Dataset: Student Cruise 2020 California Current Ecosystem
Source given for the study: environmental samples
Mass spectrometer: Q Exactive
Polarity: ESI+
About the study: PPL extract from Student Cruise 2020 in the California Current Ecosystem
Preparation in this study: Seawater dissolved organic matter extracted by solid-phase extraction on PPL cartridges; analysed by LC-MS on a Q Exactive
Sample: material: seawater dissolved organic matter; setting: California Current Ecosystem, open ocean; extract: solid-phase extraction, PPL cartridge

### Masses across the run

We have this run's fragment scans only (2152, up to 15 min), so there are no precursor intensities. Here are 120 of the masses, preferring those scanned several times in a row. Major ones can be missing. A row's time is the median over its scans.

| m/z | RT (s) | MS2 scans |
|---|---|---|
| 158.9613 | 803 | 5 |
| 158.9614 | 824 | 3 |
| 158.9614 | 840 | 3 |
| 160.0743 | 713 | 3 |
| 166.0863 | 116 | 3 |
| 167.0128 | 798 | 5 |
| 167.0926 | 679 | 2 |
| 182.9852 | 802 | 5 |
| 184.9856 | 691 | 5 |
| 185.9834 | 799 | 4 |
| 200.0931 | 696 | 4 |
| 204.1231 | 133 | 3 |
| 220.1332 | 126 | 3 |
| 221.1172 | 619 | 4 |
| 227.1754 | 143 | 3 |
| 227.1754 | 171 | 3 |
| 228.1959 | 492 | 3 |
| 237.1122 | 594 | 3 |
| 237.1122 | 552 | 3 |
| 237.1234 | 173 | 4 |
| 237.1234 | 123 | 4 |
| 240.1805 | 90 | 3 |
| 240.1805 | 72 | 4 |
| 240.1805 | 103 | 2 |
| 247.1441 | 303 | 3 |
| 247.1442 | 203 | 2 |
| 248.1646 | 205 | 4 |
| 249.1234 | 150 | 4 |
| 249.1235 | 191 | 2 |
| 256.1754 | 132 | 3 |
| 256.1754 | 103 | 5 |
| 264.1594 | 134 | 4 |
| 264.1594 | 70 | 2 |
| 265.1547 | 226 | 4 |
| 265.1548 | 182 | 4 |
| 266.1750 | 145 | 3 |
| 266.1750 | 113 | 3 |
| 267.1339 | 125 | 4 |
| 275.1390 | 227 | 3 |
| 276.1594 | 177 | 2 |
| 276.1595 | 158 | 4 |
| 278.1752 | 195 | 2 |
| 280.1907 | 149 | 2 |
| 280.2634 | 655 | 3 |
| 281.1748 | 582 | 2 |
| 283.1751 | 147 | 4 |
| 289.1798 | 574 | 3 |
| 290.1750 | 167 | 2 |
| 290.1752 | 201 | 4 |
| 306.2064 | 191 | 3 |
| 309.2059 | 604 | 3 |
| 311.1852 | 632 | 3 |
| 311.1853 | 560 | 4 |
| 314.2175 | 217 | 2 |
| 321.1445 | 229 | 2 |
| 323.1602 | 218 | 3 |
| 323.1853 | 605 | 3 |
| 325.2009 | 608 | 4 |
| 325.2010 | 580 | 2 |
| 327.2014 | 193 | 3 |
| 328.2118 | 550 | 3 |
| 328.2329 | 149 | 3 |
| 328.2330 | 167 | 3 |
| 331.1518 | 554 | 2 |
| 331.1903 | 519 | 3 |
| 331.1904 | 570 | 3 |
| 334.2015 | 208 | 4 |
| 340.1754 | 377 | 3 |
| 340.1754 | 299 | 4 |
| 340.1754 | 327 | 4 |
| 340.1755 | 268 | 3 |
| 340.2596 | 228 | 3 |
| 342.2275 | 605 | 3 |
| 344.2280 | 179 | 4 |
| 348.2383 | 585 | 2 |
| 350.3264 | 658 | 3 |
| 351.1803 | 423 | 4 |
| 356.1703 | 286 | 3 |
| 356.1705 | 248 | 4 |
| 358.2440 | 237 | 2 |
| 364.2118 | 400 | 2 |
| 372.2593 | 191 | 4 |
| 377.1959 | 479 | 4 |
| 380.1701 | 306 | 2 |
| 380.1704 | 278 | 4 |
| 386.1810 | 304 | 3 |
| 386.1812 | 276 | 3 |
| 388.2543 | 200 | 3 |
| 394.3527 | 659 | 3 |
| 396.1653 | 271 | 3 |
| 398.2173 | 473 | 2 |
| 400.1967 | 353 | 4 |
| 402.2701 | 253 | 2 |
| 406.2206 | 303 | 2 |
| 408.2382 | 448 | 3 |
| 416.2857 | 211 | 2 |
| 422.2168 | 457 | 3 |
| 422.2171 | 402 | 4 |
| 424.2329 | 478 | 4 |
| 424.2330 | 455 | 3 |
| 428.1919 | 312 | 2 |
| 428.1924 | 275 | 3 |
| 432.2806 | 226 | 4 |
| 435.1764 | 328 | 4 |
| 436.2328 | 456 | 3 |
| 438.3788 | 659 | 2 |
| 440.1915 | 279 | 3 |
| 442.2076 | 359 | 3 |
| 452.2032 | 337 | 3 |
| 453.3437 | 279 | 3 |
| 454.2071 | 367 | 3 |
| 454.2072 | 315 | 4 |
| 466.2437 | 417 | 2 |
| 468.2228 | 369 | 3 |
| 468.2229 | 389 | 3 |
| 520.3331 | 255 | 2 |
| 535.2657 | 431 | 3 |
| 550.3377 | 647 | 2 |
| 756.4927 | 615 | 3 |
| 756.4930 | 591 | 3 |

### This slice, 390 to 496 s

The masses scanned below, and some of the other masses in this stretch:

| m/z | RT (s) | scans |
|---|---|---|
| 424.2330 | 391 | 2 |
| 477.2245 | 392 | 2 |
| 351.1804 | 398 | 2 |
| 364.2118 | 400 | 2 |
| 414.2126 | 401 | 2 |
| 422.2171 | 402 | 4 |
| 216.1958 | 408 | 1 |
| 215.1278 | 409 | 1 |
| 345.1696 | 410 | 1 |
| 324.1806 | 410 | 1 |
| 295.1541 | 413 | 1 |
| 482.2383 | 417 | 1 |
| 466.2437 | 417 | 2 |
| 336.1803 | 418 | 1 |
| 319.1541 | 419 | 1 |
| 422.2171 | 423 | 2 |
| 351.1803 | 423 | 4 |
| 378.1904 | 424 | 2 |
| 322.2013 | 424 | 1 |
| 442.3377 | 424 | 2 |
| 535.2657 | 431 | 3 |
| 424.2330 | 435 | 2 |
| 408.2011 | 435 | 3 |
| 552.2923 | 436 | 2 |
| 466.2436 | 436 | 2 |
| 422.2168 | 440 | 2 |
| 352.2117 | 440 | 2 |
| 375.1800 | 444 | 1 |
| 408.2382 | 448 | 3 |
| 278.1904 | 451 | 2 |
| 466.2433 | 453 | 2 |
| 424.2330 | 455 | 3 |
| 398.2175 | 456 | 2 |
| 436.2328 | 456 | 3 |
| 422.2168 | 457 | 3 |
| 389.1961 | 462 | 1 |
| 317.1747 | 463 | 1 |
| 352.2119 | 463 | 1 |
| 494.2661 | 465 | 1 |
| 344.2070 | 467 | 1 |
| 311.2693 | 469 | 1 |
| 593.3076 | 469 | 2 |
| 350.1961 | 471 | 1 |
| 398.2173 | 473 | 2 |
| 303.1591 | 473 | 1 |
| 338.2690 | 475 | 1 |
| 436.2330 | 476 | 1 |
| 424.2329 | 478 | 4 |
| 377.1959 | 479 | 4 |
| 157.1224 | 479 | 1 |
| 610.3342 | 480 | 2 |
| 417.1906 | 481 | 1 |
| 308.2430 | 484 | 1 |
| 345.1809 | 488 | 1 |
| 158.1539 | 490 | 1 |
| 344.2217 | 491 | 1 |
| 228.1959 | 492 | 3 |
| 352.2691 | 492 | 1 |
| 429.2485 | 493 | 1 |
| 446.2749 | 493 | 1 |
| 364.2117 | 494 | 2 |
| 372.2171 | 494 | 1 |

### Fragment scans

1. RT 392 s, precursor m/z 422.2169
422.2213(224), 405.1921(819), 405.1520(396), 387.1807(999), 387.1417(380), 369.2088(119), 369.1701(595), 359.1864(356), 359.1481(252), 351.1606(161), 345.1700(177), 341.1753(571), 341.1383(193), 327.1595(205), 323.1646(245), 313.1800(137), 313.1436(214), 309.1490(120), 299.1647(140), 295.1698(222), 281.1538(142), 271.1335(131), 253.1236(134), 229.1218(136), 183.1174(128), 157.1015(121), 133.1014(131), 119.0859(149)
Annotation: Likely formula C22H28O7 ([M+NH4]+, ion C22H32NO7+). Estimated probability 0.96.
Annotated peaks: 119.0859: C9H11+ | 133.1014: C10H13+ | 157.1015: C12H13+ | 183.1174: C14H15+ | 271.1335: C17H19O3+ | 281.1538: C19H21O2+ | 295.1698: C20H23O2+ | 299.1647: C19H23O3+ | 309.1490: C20H21O3+ | 313.1436: C19H21O4+ | 313.1800: C20H25O3+ | 323.1646: C21H23O3+ | 327.1595: C20H23O4+ | 341.1753: C21H25O4+ | 345.1700: C20H25O5+ (loss of C2H7NO2) | 351.1606: C22H23O4+ | 359.1864: C21H27O5+ (loss of CH5NO2) | 369.1701: C22H25O5+ (loss of 2 H2O + NH3) | 387.1807: C22H27O6+ (loss of H2O + NH3) | 405.1921: C22H29O7+ (loss of NH3) | 422.2213: precursor

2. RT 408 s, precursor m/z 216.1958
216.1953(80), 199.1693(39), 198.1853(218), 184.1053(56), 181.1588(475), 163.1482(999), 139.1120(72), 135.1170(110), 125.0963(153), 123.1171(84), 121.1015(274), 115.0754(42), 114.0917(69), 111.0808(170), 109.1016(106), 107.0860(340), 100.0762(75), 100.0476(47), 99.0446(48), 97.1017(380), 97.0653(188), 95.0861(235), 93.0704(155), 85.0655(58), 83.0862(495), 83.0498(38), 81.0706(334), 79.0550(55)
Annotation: The ion is C12H26NO2+. Estimated probability 1.00.
Annotated peaks: 79.0550: C6H7+ | 81.0706: C6H9+ | 83.0862: C6H11+ | 85.0655: C5H9O+ | 93.0704: C7H9+ | 95.0861: C7H11+ | 97.0653: C6H9O+ | 97.1017: C7H13+ | 99.0446: C5H7O2+ | 100.0762: C5H10NO+ | 107.0860: C8H11+ | 109.1016: C8H13+ | 111.0808: C7H11O+ | 114.0917: C6H12NO+ | 115.0754: C6H11O2+ | 121.1015: C9H13+ | 123.1171: C9H15+ | 135.1170: C10H15+ | 139.1120: C9H15O+ | 163.1482: C12H19+ (loss of 2 H2O + NH3) | 181.1588: C12H21O+ (loss of H2O + NH3) | 198.1853: C12H24NO+ (loss of H2O) | 216.1953: precursor

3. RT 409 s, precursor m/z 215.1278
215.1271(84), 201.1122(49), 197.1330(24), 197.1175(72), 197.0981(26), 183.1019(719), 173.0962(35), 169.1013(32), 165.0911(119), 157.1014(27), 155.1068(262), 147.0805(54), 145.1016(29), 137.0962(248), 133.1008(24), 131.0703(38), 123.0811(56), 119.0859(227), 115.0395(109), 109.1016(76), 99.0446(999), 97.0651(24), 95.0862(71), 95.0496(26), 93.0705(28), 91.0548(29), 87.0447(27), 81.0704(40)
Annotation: The ion is C11H19O4+. Estimated probability 1.00. Likely class: Keto acids and derivatives.
Annotated peaks: 81.0704: C6H9+ | 95.0862: C7H11+ | 99.0446: C5H7O2+ | 109.1016: C8H13+ | 115.0395: C5H7O3+ | 119.0859: C9H11+ | 123.0811: C8H11O+ (loss of C3H8O3) | 137.0962: C9H13O+ (loss of C2H6O3) | 147.0805: C10H11O+ | 155.1068: C9H15O2+ (loss of C2H4O2) | 165.0911: C10H13O2+ | 183.1019: C10H15O3+ (loss of CH4O) | 197.1175: C11H17O3+ (loss of H2O) | 201.1122: C10H17O4+ (loss of CH2) | 215.1271: precursor

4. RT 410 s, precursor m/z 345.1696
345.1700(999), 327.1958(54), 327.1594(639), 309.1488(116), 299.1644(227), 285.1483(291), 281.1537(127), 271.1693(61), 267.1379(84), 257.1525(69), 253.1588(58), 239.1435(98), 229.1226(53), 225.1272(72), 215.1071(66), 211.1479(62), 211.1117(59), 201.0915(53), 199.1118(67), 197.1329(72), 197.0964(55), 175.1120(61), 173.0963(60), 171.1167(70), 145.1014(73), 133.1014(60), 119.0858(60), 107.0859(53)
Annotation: The ion is C20H25O5+. Estimated probability 1.00.
Annotated peaks: 107.0859: C8H11+ | 119.0858: C9H11+ | 133.1014: C10H13+ | 145.1014: C11H13+ | 171.1167: C13H15+ | 173.0963: C12H13O+ | 175.1120: C12H15O+ | 197.0964: C14H13O+ | 197.1329: C15H17+ | 199.1118: C14H15O+ | 201.0915: C13H13O2+ | 211.1117: C15H15O+ | 215.1071: C14H15O2+ | 229.1226: C15H17O2+ | 239.1435: C17H19O+ | 253.1588: C18H21O+ (loss of C2H4O4) | 281.1537: C19H21O2+ (loss of CH2O2 + H2O) | 299.1644: C19H23O3+ (loss of CH2O2) | 309.1488: C20H21O3+ (loss of 2 H2O) | 327.1594: C20H23O4+ (loss of H2O) | 345.1700: precursor

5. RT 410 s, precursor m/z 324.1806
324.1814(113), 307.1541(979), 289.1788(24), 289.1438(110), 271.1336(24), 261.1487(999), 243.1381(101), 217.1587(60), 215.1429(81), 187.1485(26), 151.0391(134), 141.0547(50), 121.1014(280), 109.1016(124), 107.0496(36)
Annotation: Likely formula C17H22O5 ([M+NH4]+, ion C17H26NO5+). Estimated probability 0.99.
Annotated peaks: 109.1016: C8H13+ | 121.1014: C9H13+ | 141.0547: C7H9O3+ | 151.0391: C8H7O3+ | 215.1429: C15H19O+ | 217.1587: C15H21O+ | 243.1381: C16H19O2+ | 261.1487: C16H21O3+ (loss of CH5NO2) | 289.1438: C17H21O4+ (loss of H2O + NH3) | 307.1541: C17H23O5+ (loss of NH3) | 324.1814: precursor

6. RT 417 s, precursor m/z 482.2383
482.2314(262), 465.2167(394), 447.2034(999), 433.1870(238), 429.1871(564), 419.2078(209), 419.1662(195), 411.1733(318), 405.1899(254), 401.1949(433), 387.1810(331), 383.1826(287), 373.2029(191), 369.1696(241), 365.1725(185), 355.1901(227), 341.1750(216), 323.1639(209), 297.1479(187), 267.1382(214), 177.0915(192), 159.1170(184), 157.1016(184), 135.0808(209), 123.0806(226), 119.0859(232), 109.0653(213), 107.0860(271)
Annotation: Likely formula C24H32O9 ([M+NH4]+, ion C24H36NO9+). Estimated probability 0.93.
Annotated peaks: 107.0860: C8H11+ | 109.0653: C7H9O+ | 119.0859: C9H11+ | 123.0806: C8H11O+ | 135.0808: C9H11O+ | 157.1016: C12H13+ | 159.1170: C12H15+ | 177.0915: C11H13O2+ | 341.1750: C21H25O4+ | 373.2029: C22H29O5+ | 387.1810: C22H27O6+ | 419.2078: C23H31O7+ (loss of CH5NO2) | 433.1870: C23H29O8+ | 447.2034: C24H31O8+ (loss of H2O + NH3)

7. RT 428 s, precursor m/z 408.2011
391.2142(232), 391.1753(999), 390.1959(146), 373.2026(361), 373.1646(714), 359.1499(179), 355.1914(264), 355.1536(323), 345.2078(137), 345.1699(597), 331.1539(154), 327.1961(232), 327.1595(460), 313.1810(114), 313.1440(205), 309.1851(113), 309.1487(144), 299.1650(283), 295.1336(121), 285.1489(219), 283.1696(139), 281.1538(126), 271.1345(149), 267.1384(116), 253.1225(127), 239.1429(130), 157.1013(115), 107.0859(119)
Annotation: Likely formula C21H26O7 ([M+NH4]+, ion C21H30NO7+). Estimated probability 0.96.
Annotated peaks: 107.0859: C8H11+ | 157.1013: C12H13+ | 267.1384: C18H19O2+ | 271.1345: C17H19O3+ | 281.1538: C19H21O2+ | 283.1696: C19H23O2+ | 285.1489: C18H21O3+ | 295.1336: C19H19O3+ | 299.1650: C19H23O3+ | 309.1487: C20H21O3+ | 313.1440: C19H21O4+ | 313.1810: C20H25O3+ (loss of CH5NO4) | 327.1595: C20H23O4+ | 345.1699: C20H25O5+ (loss of CH5NO2) | 359.1499: C20H23O6+ | 373.1646: C21H25O6+ (loss of H2O + NH3) | 391.1753: C21H27O7+ (loss of NH3)

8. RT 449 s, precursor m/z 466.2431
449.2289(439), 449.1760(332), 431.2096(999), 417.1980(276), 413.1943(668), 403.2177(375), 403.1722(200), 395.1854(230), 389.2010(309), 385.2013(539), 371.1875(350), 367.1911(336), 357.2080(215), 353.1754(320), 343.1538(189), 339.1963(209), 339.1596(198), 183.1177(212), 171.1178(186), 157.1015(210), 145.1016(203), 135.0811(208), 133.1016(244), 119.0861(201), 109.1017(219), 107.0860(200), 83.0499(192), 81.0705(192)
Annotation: Likely formula C24H32O8 ([M+NH4]+, ion C24H36NO8+). Estimated probability 0.94.
Annotated peaks: 81.0705: C6H9+ | 83.0499: C5H7O+ | 107.0860: C8H11+ | 109.1017: C8H13+ | 119.0861: C9H11+ | 133.1016: C10H13+ | 135.0811: C9H11O+ | 145.1016: C11H13+ | 157.1015: C12H13+ | 171.1178: C13H15+ | 183.1177: C14H15+ | 339.1596: C21H23O4+ | 339.1963: C22H27O3+ | 353.1754: C22H25O4+ | 357.2080: C22H29O4+ | 367.1911: C23H27O4+ | 371.1875: C22H27O5+ | 385.2013: C23H29O5+ | 395.1854: C24H27O5+ | 431.2096: C24H31O7+ (loss of H2O + NH3)

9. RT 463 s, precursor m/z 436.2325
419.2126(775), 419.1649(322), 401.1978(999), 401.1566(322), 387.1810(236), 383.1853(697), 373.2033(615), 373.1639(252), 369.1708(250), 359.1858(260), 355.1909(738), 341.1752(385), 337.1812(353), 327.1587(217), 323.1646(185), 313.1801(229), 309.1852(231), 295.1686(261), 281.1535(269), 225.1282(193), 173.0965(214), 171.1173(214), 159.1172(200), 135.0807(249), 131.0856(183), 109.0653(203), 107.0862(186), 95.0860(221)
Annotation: Likely formula C23H30O7 ([M+NH4]+, ion C23H34NO7+). Estimated probability 0.93.
Annotated peaks: 95.0860: C7H11+ | 107.0862: C8H11+ | 109.0653: C7H9O+ | 131.0856: C10H11+ | 135.0807: C9H11O+ | 159.1172: C12H15+ | 171.1173: C13H15+ | 173.0965: C12H13O+ | 225.1282: C16H17O+ | 309.1852: C21H25O2+ | 313.1801: C20H25O3+ | 323.1646: C21H23O3+ | 337.1812: C22H25O3+ | 341.1752: C21H25O4+ | 355.1909: C22H27O4+ | 359.1858: C21H27O5+ (loss of C2H7NO2) | 369.1708: C22H25O5+ | 373.2033: C22H29O5+ (loss of CH5NO2) | 387.1810: C22H27O6+ | 401.1978: C23H29O6+ (loss of H2O + NH3)

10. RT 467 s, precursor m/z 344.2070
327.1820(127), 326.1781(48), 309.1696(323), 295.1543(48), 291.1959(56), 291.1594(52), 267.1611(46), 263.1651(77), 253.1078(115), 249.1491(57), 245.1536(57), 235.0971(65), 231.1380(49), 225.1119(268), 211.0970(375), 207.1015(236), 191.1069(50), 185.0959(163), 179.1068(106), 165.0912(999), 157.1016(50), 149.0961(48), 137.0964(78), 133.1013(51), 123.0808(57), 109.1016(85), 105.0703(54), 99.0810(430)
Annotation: Likely formula C17H26O6 ([M+NH4]+, ion C17H30NO6+). Estimated probability 0.95.
Annotated peaks: 99.0810: C6H11O+ | 105.0703: C8H9+ | 109.1016: C8H13+ | 123.0808: C8H11O+ | 133.1013: C10H13+ | 137.0964: C9H13O+ | 149.0961: C10H13O+ | 157.1016: C12H13+ | 165.0912: C10H13O2+ | 179.1068: C11H15O2+ | 185.0959: C13H13O+ | 211.0970: C11H15O4+ | 231.1380: C15H19O2+ | 245.1536: C16H21O2+ | 249.1491: C15H21O3+ | 263.1651: C16H23O3+ | 291.1594: C17H23O4+ (loss of 2 H2O + NH3) | 295.1543: C16H23O5+ | 327.1820: C17H27O6+ (loss of NH3)

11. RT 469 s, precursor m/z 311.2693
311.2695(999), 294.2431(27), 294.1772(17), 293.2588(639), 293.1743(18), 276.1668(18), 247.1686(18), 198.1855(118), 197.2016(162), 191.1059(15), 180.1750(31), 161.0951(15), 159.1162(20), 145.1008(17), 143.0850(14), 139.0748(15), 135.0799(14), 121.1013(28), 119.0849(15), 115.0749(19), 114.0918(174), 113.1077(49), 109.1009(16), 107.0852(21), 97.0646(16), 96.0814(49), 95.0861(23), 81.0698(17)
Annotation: The ion is C18H35N2O2+. Estimated probability 0.97.
Annotated peaks: 96.0814: C6H10N+ | 113.1077: C6H13N2+ | 114.0918: C6H12NO+ | 121.1013: C9H13+ | 180.1750: C12H22N+ | 197.2016: C12H25N2+ | 198.1855: C12H24NO+ | 293.2588: C18H33N2O+ (loss of H2O) | 294.2431: C18H32NO2+ (loss of NH3) | 311.2695: precursor
Chance of each structure for C18H34N2O2 [M+H]+: 0.43 1,8-diazacycloicosane-2,9-dione, O=C1CCCCCCCCCCCNC(=O)CCCCCN1 | 0.57 other

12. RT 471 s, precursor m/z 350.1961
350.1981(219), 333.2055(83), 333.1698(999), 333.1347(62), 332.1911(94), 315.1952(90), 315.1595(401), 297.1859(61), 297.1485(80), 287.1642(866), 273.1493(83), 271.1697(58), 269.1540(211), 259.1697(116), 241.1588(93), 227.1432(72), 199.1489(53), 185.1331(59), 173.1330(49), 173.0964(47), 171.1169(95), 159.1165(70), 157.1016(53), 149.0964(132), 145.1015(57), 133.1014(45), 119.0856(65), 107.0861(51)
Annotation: The ion is C19H28NO5+. Estimated probability 1.00.
Annotated peaks: 107.0861: C8H11+ | 119.0856: C9H11+ | 133.1014: C10H13+ | 145.1015: C11H13+ | 149.0964: C10H13O+ | 157.1016: C12H13+ | 159.1165: C12H15+ | 171.1169: C13H15+ | 173.0964: C12H13O+ | 173.1330: C13H17+ | 185.1331: C14H17+ | 199.1489: C15H19+ | 227.1432: C16H19O+ | 241.1588: C17H21O+ | 259.1697: C17H23O2+ (loss of C2H5NO3) | 269.1540: C18H21O2+ | 271.1697: C18H23O2+ (loss of CH5NO3) | 273.1493: C17H21O3+ (loss of C2H7NO2) | 315.1595: C19H23O4+ (loss of H2O + NH3) | 333.1698: C19H25O5+ (loss of NH3) | 350.1981: precursor

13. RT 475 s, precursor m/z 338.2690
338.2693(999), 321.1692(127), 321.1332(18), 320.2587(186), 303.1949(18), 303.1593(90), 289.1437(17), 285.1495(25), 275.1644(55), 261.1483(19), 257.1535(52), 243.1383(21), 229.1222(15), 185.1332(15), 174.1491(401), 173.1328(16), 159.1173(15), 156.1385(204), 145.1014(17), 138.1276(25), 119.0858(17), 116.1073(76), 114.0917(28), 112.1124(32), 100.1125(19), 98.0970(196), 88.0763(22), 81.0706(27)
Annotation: Likely formula C20H35NO3 ([M+H]+, ion C20H36NO3+). Estimated probability 0.85.
Annotated peaks: 81.0706: C6H9+ | 88.0763: C4H10NO+ | 98.0970: C6H12N+ | 100.1125: C6H14N+ | 112.1124: C7H14N+ | 114.0917: C6H12NO+ | 116.1073: C6H14NO+ | 119.0858: C9H11+ | 138.1276: C9H16N+ | 145.1014: C11H13+ | 156.1385: C9H18NO+ | 174.1491: C9H20NO2+ | 320.2587: C20H34NO2+ (loss of H2O) | 338.2693: precursor

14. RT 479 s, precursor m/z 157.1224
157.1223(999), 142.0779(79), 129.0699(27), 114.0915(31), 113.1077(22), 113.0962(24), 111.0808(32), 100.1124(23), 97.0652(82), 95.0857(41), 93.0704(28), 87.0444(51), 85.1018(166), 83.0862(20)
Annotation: The ion is C9H17O2+. Estimated probability 0.99.
Annotated peaks: 83.0862: C6H11+ (loss of C3H6O2) | 85.1018: C6H13+ (loss of C3H4O2) | 87.0444: C4H7O2+ (loss of C5H10) | 93.0704: C7H9+ | 95.0857: C7H11+ (loss of C2H6O2) | 97.0652: C6H9O+ (loss of C3H8O) | 111.0808: C7H11O+ (loss of C2H6O) | 113.0962: C7H13O+ (loss of C2H4O) | 157.1223: precursor
Chance of each structure: 0.05 ethenyl heptanoate, C=COC(=O)CCCCCC as [M+H]+ | 0.05 2-hydroxyethyl heptanoate, CCCCCCC(=O)OCCO as [M+H-H2O]+ | 0.90 other

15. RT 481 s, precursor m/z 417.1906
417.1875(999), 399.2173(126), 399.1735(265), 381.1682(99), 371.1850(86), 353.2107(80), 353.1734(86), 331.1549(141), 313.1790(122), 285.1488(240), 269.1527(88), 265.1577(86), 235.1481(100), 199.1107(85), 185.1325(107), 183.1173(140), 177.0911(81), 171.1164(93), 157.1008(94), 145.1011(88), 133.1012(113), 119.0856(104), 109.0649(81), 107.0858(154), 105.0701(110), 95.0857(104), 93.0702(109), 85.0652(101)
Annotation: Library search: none. Formula: undetermined. Neutral losses: C5H8O4 to 285.1488. By mass alone: 133.1012 C10H13+, 119.0856 C9H11+, 109.0649 C7H9O+, 107.0858 C8H11+, 105.0701 C8H9+, 95.0857 C7H11+, 93.0702 C7H9+, 85.0652 C5H9O+.

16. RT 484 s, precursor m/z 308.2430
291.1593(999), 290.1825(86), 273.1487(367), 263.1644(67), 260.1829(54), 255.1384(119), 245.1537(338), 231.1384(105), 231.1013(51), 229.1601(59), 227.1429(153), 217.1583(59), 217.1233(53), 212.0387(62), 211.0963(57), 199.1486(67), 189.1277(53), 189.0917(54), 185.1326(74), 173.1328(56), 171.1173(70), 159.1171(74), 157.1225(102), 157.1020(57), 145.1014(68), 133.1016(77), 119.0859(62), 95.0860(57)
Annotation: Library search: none. Formula: undetermined. By mass alone: 133.1016 C10H13+, 95.0860 C7H11+.

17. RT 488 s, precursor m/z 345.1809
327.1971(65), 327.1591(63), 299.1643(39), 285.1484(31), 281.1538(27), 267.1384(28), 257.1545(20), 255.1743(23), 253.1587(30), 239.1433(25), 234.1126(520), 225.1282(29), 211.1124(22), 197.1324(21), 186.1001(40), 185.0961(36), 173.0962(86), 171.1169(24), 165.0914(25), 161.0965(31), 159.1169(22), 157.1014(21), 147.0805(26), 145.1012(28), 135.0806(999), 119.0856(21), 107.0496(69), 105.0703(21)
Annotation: The ion is C19H25N2O4+. Estimated probability 0.97.
Annotated peaks: 107.0496: C7H7O+ | 135.0806: C9H11O+ | 173.0962: C12H13O+ | 234.1126: C13H16NO3+

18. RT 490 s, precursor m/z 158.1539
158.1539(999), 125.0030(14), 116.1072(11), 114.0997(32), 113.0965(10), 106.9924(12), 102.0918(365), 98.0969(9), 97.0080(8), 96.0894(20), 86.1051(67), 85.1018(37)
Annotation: Likely formula C9H19NO ([M+H]+, ion C9H20NO+). Estimated probability 0.93.
Annotated peaks: 85.1018: C6H13+ (loss of C3H7NO) | 102.0918: C5H12NO+ (loss of C4H8) | 158.1539: precursor

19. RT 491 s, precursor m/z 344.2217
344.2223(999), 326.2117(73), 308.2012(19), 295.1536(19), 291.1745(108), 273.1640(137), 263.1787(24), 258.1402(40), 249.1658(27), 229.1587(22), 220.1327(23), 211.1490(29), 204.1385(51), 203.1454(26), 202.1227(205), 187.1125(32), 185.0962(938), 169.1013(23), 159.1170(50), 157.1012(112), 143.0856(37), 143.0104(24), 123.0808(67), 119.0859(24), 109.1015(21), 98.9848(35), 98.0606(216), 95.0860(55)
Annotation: The ion is C21H30NO3+. Estimated probability 1.00.
Annotated peaks: 95.0860: C7H11+ | 98.0606: C5H8NO+ | 123.0808: C8H11O+ | 157.1012: C12H13+ | 159.1170: C12H15+ | 185.0962: C13H13O+ | 202.1227: C13H16NO+ | 204.1385: C13H18NO+ | 273.1640: C21H21+ | 291.1745: C21H23O+ (loss of 2 H2O + NH3) | 326.2117: C21H28NO2+ (loss of H2O) | 344.2223: precursor

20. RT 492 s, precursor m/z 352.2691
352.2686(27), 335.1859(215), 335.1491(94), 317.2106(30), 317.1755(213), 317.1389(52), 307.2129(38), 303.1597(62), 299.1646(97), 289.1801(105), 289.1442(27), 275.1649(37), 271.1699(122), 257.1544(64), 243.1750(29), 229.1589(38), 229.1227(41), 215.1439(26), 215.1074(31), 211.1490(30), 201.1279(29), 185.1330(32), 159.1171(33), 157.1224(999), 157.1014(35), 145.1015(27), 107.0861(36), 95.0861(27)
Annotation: Likely formula C17H34O6 ([M+NH4]+, ion C17H38NO6+). Estimated probability 0.93. Likely class: Fatty Acyls.
Annotated peaks: 157.1224: C9H17O2+ | 352.2686: precursor
Chance of each structure for C17H34O6 [M+NH4]+: 0.22 2-[2-[2-(2-ethoxyethoxy)ethoxy]ethoxy]ethyl heptanoate, CCCCCCC(=O)OCCOCCOCCOCCOCC | 0.78 other

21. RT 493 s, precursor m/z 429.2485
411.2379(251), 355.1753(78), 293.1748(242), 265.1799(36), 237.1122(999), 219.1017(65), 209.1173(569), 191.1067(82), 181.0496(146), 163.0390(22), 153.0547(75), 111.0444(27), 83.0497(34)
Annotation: The ion is C22H37O8+. Estimated probability 0.98.
Annotated peaks: 153.0547: C8H9O3+ | 181.0496: C9H9O4+ | 191.1067: C12H15O2+ | 209.1173: C12H17O3+ | 219.1017: C13H15O3+ | 237.1122: C13H17O4+ | 293.1748: C17H25O4+ | 355.1753: C18H27O7+ (loss of C4H10O) | 411.2379: C22H35O7+ (loss of H2O)

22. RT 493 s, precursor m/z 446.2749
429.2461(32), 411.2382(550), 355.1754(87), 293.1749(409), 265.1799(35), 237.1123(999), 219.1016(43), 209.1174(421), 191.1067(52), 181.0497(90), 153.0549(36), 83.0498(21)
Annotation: Likely formula C22H36O8 ([M+NH4]+, ion C22H40NO8+). Estimated probability 0.81.
Annotated peaks: 181.0497: C9H9O4+ | 191.1067: C12H15O2+ | 209.1174: C12H17O3+ | 219.1016: C13H15O3+ | 237.1123: C13H17O4+ | 411.2382: C22H35O7+ (loss of H2O + NH3)

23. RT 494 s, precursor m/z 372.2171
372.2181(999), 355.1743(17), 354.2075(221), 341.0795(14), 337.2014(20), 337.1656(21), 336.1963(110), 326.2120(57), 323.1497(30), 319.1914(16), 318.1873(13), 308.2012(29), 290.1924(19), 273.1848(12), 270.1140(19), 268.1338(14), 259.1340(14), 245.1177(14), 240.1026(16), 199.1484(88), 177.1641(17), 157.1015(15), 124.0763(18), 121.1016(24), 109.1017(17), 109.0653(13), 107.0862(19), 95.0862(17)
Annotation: The ion is C22H30NO4+. Estimated probability 1.00.
Annotated peaks: 95.0862: C7H11+ | 107.0862: C8H11+ | 109.0653: C7H9O+ | 109.1017: C8H13+ | 121.1016: C9H13+ | 124.0763: C7H10NO+ | 157.1015: C12H13+ | 177.1641: C13H21+ | 199.1484: C15H19+ | 240.1026: C15H14NO2+ | 245.1177: C15H17O3+ | 259.1340: C16H19O3+ | 268.1338: C17H18NO2+ | 270.1140: C16H16NO3+ | 290.1924: C21H24N+ | 308.2012: C21H26NO+ (loss of CH2O2 + H2O) | 318.1873: C22H24NO+ (loss of 3 H2O) | 319.1914: C19H27O4+ (loss of C3H3N) | 326.2120: C21H28NO2+ (loss of CH2O2) | 336.1963: C22H26NO2+ (loss of 2 H2O) | 354.2075: C22H28NO3+ (loss of H2O) | 372.2181: precursor

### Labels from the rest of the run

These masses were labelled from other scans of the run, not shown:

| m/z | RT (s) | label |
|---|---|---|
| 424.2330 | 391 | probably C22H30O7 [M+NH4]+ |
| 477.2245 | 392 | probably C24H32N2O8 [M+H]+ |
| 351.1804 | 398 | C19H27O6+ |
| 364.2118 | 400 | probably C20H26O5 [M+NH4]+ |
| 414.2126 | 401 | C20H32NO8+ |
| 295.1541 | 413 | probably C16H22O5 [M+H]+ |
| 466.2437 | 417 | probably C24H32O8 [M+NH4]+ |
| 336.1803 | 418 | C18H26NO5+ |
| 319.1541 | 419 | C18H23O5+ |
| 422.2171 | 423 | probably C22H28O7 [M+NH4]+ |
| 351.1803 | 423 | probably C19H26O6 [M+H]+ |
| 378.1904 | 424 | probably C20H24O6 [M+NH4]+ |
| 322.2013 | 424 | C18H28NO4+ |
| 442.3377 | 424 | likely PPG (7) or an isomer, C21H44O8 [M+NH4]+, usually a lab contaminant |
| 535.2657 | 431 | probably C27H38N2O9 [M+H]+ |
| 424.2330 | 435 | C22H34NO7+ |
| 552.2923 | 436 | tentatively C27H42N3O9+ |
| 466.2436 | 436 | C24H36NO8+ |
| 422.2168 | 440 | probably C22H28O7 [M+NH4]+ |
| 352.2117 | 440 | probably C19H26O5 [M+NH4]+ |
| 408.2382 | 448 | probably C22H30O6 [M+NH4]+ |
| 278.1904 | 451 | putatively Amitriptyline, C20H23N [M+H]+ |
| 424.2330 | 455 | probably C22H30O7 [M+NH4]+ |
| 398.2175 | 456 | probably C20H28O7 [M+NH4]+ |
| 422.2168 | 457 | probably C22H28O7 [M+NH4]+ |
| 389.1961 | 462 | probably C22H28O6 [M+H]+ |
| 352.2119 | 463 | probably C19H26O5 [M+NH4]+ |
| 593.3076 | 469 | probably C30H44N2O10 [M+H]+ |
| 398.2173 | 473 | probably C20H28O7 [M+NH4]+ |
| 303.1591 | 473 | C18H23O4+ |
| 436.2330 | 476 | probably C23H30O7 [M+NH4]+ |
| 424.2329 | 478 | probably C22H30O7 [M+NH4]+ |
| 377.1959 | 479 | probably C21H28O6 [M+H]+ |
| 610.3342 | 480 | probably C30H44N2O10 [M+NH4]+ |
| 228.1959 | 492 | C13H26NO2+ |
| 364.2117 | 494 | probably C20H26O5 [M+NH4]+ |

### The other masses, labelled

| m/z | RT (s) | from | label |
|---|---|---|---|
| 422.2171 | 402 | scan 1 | probably C22H28O7 [M+NH4]+ |
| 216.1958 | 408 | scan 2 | C12H26NO2+ |
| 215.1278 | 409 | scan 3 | C11H19O4+ |
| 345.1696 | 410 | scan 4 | C20H25O5+ |
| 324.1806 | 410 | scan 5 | probably C17H22O5 [M+NH4]+ |
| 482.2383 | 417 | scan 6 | probably C24H32O9 [M+NH4]+ |
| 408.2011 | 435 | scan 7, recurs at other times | probably C21H26O7 [M+NH4]+ (perhaps background, or a peak's tail) |
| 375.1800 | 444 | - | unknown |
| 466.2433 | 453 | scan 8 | probably C24H32O8 [M+NH4]+ |
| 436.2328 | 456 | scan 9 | probably C23H30O7 [M+NH4]+ |
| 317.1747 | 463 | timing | probably [M+H-H2O]+ of the molecule that gives 352.2119 (C19H26O5) |
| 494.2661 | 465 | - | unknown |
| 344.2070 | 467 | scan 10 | probably C17H26O6 [M+NH4]+ |
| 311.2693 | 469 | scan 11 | C18H35N2O2+ |
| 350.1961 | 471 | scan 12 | C19H28NO5+ |
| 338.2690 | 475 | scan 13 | probably C20H35NO3 [M+H]+ |
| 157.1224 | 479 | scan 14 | C9H17O2+ |
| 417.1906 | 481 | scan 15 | unknown |
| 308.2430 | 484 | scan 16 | unknown |
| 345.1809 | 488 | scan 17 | C19H25N2O4+ |
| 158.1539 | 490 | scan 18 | probably C9H19NO [M+H]+ |
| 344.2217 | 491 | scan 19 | C21H30NO3+ |
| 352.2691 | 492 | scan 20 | probably C17H34O6 [M+NH4]+ |
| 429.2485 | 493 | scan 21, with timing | probably [M+H]+ of the molecule that gives 446.2749 (C22H36O8) |
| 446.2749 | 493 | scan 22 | probably C22H36O8 [M+NH4]+ |
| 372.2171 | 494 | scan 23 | C22H30NO4+ |

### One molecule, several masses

- At 463 s, 2 masses probably come from one molecule, C19H26O5: 352.2119 [M+NH4]+ and 317.1747 [M+H-H2O]+.
- At 493 s, 2 masses probably come from one molecule, C22H36O8: 446.2749 [M+NH4]+ and 429.2485 [M+H]+.